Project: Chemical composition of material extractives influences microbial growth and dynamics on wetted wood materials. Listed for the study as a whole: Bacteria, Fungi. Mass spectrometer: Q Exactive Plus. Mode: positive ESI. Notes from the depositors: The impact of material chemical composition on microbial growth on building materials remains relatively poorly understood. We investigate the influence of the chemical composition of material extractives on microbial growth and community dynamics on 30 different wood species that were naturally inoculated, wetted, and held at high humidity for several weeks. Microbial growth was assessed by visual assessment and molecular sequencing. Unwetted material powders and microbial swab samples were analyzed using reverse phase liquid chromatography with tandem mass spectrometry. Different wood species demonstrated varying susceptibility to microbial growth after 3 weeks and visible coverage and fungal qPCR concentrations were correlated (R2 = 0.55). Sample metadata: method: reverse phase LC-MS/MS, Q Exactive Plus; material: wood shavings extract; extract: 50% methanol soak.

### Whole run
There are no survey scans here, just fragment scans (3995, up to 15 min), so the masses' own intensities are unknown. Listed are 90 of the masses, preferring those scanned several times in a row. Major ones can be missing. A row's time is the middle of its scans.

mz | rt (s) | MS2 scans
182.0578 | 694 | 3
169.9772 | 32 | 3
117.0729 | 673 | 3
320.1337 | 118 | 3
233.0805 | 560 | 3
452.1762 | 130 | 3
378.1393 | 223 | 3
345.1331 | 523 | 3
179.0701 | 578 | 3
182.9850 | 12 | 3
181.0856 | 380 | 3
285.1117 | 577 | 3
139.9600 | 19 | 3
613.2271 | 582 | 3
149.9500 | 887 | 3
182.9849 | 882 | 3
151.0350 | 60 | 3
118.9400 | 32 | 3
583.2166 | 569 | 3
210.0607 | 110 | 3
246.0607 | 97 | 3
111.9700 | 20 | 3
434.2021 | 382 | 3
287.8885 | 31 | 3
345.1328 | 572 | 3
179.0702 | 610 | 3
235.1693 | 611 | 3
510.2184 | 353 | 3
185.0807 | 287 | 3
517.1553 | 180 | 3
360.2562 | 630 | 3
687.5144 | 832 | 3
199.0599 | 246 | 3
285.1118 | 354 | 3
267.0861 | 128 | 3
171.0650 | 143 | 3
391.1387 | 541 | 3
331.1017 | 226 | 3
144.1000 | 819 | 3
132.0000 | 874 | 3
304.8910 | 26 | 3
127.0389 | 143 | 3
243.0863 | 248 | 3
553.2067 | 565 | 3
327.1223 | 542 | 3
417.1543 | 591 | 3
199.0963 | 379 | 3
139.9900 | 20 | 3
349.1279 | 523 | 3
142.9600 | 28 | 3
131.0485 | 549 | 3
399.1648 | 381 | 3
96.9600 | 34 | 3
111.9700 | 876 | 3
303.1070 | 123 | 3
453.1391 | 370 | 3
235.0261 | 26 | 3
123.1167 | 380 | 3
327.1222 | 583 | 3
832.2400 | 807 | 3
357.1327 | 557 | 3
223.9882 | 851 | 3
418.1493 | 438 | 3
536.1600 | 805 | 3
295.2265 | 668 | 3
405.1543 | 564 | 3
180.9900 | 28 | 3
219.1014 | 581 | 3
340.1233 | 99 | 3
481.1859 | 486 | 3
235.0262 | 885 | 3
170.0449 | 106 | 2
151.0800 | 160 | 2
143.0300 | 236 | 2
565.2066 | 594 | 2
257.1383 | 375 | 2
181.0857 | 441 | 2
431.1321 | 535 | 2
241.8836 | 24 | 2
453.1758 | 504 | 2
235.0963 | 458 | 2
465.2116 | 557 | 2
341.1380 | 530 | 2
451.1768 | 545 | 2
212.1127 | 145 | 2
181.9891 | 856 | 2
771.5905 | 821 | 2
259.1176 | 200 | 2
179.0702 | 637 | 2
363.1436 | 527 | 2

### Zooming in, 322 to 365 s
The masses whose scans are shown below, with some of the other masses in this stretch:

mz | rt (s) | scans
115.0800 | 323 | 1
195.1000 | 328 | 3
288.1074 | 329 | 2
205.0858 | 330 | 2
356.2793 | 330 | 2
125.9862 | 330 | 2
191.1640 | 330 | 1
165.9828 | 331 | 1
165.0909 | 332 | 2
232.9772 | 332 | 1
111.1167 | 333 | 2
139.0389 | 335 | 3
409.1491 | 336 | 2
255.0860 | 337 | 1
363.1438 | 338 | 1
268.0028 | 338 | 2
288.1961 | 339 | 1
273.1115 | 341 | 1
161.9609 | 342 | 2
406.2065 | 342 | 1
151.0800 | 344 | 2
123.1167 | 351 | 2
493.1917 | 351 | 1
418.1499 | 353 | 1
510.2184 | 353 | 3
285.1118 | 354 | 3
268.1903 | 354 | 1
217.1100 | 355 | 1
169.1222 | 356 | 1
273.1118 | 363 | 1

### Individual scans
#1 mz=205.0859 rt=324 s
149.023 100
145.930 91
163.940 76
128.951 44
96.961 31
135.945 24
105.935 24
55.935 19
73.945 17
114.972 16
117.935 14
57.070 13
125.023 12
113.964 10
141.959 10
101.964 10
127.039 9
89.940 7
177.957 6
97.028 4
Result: Tentatively Monobutyl phthalate, CCCCOC(=O)c1ccccc1C(=O)O or a related isomer (C12H14O4, [M+H-H2O]+). Some main peaks are unassigned, so the spectrum may be mixed.

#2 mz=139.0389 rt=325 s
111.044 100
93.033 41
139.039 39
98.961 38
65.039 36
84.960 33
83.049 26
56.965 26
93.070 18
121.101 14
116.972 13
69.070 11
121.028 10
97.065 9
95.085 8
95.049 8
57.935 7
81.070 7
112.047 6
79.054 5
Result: Tentatively 3,4-Dihydroxybenzaldehyde, O=Cc1ccc(O)c(O)c1 (C7H6O3, [M+H]+).
Assigned peaks: 65.039: C5H5+; 83.049: C5H7O+; 93.033: C6H5O+; 95.049: C6H7O+; 111.044: C6H7O2+; 121.028: C7H5O2+; 139.039: precursor
Possible structures for C7H6O3 [M+H]+ (probability): 3,4-Dihydroxybenzaldehyde, O=Cc1ccc(O)c(O)c1, p=0.59; 2,3-Dihydroxybenzaldehyde, O=Cc1cccc(O)c1O, p=0.06; 2,5-Dihydroxybenzaldehyde, O=Cc1cc(O)ccc1O, p=0.04; none of these, p=0.31

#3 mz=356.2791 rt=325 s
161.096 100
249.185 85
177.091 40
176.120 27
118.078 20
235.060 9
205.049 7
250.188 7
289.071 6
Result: Tentatively 1,4-bis(2-tert-butylperoxypropan-2-yl)benzene, CC(C)(C)OOC(C)(C)c1ccc(C(C)(C)OOC(C)(C)C)cc1 (C20H34O4, [M+NH4]+).
Assigned peaks: 118.078: C9H10+•; 161.096: C11H13O+; 176.120: C12H16O+•; 177.091: C11H13O2+
Possible structures for C20H34O4 [M+NH4]+ (probability): 1,4-bis(2-tert-butylperoxypropan-2-yl)benzene, CC(C)(C)OOC(C)(C)c1ccc(C(C)(C)OOC(C)(C)C)cc1, p=0.56; none of these, p=0.44

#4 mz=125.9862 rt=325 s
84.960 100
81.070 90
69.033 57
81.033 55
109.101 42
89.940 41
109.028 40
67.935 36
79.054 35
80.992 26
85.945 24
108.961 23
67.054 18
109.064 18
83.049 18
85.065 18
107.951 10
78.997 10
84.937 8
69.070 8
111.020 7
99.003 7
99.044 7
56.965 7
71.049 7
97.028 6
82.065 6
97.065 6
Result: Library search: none. Formula: undetermined.

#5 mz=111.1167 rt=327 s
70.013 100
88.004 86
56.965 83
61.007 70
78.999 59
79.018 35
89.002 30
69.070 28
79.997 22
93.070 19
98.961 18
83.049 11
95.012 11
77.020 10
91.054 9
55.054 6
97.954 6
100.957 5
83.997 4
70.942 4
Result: Ion formula probably C8H15+. Possibly formed in the source. Some main peaks are unassigned, so the spectrum may be mixed.

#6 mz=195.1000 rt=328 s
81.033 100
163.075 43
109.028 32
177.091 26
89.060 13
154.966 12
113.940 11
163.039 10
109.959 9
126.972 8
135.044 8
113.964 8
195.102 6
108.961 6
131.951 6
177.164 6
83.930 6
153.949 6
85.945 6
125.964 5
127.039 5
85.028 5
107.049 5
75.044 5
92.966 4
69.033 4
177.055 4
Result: Likely formula C11H14O3 ([M+H]+, ion C11H15O3+).
Assigned peaks: 69.033: C4H5O+; 75.044: C3H7O2+; 81.033: C5H5O+; 85.028: C4H5O2+; 107.049: C7H7O+; 109.028: C6H5O2+; 127.039: C6H7O3+; 135.044: C8H7O2+; 163.075: C10H11O2+; 177.091: C11H13O2+; 195.102: precursor

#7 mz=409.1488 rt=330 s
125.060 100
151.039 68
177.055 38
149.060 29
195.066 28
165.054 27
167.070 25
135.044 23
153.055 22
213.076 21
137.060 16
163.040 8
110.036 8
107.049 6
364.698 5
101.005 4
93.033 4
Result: Likely formula C20H24O9 ([M+H]+, ion C20H25O9+).
Assigned peaks: 93.033: C6H5O+; 107.049: C7H7O+; 125.060: C7H9O2+; 135.044: C8H7O2+; 137.060: C8H9O2+; 149.060: C9H9O2+; 151.039: C8H7O3+; 153.055: C8H9O3+; 163.040: C9H7O3+; 165.054: C9H9O3+; 167.070: C9H11O3+; 177.055: C10H9O3+; 195.066: C10H11O4+; 213.076: C10H13O5+
Possible structures for C20H24O9 [M+H]+ (probability): COc1cc(C(=O)C(CO)Oc2ccc(C(O)C(O)CO)cc2OC)ccc1O (in silico), p=0.08; COc1cc(C(O)C(CO)Oc2c(OC)cc(C(=O)CO)cc2OC)ccc1O, p=0.03; none of these, p=0.89

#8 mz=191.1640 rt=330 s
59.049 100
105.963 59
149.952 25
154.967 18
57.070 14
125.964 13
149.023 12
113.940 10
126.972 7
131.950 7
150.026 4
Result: Likely formula C10H22O3 ([M+H]+, ion C10H23O3+). Some main peaks are unassigned, so the spectrum may be mixed.

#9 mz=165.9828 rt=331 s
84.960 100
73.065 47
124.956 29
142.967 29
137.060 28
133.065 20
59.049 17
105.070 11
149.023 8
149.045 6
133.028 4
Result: Likely inorganic or metal-containing ion. This scan alone may not settle the call.

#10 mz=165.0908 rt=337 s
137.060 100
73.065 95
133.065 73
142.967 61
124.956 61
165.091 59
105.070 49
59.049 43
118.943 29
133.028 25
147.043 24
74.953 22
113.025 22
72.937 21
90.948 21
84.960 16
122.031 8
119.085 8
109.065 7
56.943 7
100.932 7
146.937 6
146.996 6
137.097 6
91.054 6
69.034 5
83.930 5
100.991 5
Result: Ion formula probably C10H13O2+. The call may need more than this one scan.
Assigned peaks: 59.049: C3H7O+; 69.034: C4H5O+; 73.065: C4H9O+; 91.054: C7H7+; 105.070: C8H9+; 109.065: C7H9O+; 119.085: C9H11+; 133.065: C9H9O+; 137.060: C8H9O2+; 137.097: C9H13O+; 165.091: precursor

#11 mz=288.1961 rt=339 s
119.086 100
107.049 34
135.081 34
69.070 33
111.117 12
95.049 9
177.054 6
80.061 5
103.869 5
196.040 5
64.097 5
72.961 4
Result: Composition C18H26NO2+; not identified further.
Assigned peaks: 69.070: C5H9+; 95.049: C6H7O+; 107.049: C7H7O+; 111.117: C8H15+; 119.086: C9H11+; 135.081: C9H11O+

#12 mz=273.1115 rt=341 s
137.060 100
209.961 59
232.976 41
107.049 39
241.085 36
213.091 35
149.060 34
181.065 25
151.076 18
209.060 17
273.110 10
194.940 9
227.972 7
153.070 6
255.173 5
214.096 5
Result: Composition C16H17O4+; not identified further.
Assigned peaks: 107.049: C7H7O+; 137.060: C8H9O2+; 149.060: C9H9O2+; 151.076: C9H11O2+; 153.070: C12H9+; 181.065: C13H9O+; 209.060: C14H9O2+; 213.091: C14H13O2+; 241.085: C15H13O3+; 273.110: precursor

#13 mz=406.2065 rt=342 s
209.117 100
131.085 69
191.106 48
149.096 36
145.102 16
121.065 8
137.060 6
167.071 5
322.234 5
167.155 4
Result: Likely formula C18H28O9 ([M+NH4]+, ion C18H32NO9+).
Assigned peaks: 121.065: C8H9O+; 131.085: C10H11+; 137.060: C8H9O2+; 145.102: C11H13+; 149.096: C10H13O+; 191.106: C12H15O2+; 209.117: C12H17O3+
Possible structures for C18H28O9 [M+NH4]+ (probability): CC=CC(CC1C(=O)CCC1CC(=O)O)OC1OC(CO)C(O)C(O)C1O, p=0.14; beta-Glucopyranosyl-11-hydroxyjasmonic acid, CC(C=CCC1C(=O)CCC1CC(=O)O)OC1OC(CO)C(O)C(O)C1O, p=0.14; O=C(O)CC1CCC(=O)C1CCC=CCOC1OC(CO)C(O)C(O)C1O, p=0.09; O=C(O)CC1CCC(=O)C1CC=CCCOC1C(CO)OC(O)C(O)C1O, p=0.05; none of these, p=0.58

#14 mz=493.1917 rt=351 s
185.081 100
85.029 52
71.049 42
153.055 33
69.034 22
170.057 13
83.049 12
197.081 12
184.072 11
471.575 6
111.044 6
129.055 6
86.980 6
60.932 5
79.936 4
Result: Tentatively COc1cc(OC2OC(CO)C(O)C(O)C2OC2OC(C)C(O)C(O)C2O)cc(OC)c1OC or a related isomer (C21H32O13, [M+H]+).
Assigned peaks: 69.034: C4H5O+; 71.049: C4H7O+; 83.049: C5H7O+; 85.029: C4H5O2+; 111.044: C6H7O2+; 129.055: C6H9O3+; 153.055: C8H9O3+; 170.057: C8H10O4+•; 185.081: C9H13O4+; 197.081: C10H13O4+

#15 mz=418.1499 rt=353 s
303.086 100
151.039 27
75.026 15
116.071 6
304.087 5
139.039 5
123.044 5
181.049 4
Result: Composition C21H24NO8+; not identified further. Likely class: Flavonoids.
Assigned peaks: 116.071: C5H10NO2+; 123.044: C7H7O2+; 139.039: C7H7O3+; 151.039: C8H7O3+; 181.049: C9H9O4+; 303.086: C16H15O6+

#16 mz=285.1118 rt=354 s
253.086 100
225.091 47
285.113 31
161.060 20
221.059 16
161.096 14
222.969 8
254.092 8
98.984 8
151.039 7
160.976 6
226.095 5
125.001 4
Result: Composition C17H17O4+; not identified further.
Assigned peaks: 151.039: C8H7O3+; 161.060: C10H9O2+; 161.096: C11H13O+; 221.059: C15H9O2+; 225.091: C15H13O2+; 253.086: C16H13O3+; 285.113: precursor

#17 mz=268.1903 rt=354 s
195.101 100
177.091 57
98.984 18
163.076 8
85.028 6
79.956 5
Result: Composition C15H26NO3+; not identified further.
Assigned peaks: 85.028: C4H5O2+; 195.101: C11H15O3+

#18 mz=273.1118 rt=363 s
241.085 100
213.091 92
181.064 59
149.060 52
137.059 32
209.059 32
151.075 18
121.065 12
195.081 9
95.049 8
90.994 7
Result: Level 3: related to the [M+H]+ ion of Rhapontigenin, COc1ccc(C=Cc2cc(O)cc(O)c2)cc1O, with +CH2 (+14.0157 Da). 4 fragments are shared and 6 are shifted. Formula C16H16O4, [M+H]+. Treat the relationship as a lead only.
Assigned peaks: 95.049: C6H7O+; 121.065: C8H9O+; 137.059: C8H9O2+; 149.060: C9H9O2+; 151.075: C9H11O2+; 181.064: C13H9O+; 195.081: C14H11O+; 209.059: C14H9O2+; 213.091: C14H13O2+; 241.085: C15H13O3+

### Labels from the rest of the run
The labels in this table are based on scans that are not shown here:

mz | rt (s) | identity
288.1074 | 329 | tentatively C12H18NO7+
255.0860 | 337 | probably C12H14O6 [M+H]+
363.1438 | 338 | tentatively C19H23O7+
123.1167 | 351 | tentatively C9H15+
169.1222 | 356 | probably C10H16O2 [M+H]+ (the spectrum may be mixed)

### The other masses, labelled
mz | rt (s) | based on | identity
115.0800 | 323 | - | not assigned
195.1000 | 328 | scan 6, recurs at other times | probably C11H14O3 [M+H]+ (perhaps background, or a peak's tail)
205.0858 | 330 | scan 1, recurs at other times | tentatively Monobutyl phthalate or an isomer, C12H14O4 [M+H-H2O]+ (the spectrum may be mixed), usually a lab contaminant (perhaps background, or a peak's tail)
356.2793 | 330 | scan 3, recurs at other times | tentatively 1,4-bis(2-tert-butylperoxypropan-2-yl)benzene, C20H34O4 [M+NH4]+, usually a lab contaminant (perhaps background, or a peak's tail)
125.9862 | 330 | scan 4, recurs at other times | not assigned (perhaps background, or a peak's tail)
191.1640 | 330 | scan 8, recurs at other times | probably C10H22O3 [M+H]+ (the spectrum may be mixed) (perhaps background, or a peak's tail)
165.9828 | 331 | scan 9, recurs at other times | probably an inorganic or metal-containing ion (perhaps background, or a peak's tail)
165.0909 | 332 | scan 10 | tentatively C10H13O2+
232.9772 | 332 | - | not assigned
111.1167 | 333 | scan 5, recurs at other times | tentatively C8H15+ (the spectrum may be mixed) (perhaps background, or a peak's tail)
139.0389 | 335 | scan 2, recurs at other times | tentatively 3,4-Dihydroxybenzaldehyde, C7H6O3 [M+H]+ (perhaps background, or a peak's tail)
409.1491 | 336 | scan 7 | probably C20H24O9 [M+H]+
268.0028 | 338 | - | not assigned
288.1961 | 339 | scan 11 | C18H26NO2+
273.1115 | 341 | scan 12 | C16H17O4+
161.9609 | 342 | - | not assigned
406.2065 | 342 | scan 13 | probably C18H28O9 [M+NH4]+
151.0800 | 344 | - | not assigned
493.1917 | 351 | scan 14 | tentatively COc1cc(OC2OC(CO)C(O)C(O)C2OC2OC(C)C(O)C(O)C2O)cc(OC)c1OC or an isomer, C21H32O13 [M+H]+
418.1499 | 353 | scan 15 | C21H24NO8+
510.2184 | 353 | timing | probably [M+NH4]+ of the molecule that gives 493.1917 (C21H32O13)
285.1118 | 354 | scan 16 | C17H17O4+
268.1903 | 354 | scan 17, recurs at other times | C15H26NO3+ (perhaps background, or a peak's tail)
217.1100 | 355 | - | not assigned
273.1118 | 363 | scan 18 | probably C16H16O4 [M+H]+

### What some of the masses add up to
- At 351 s, 2 masses probably come from one molecule, tentatively COc1cc(OC2OC(CO)C(O)C(O)C2OC2OC(C)C(O)C(O)C2O)cc(OC)c1OC or an isomer (C21H32O13): 493.1917 [M+H]+ and 510.2184 [M+NH4]+.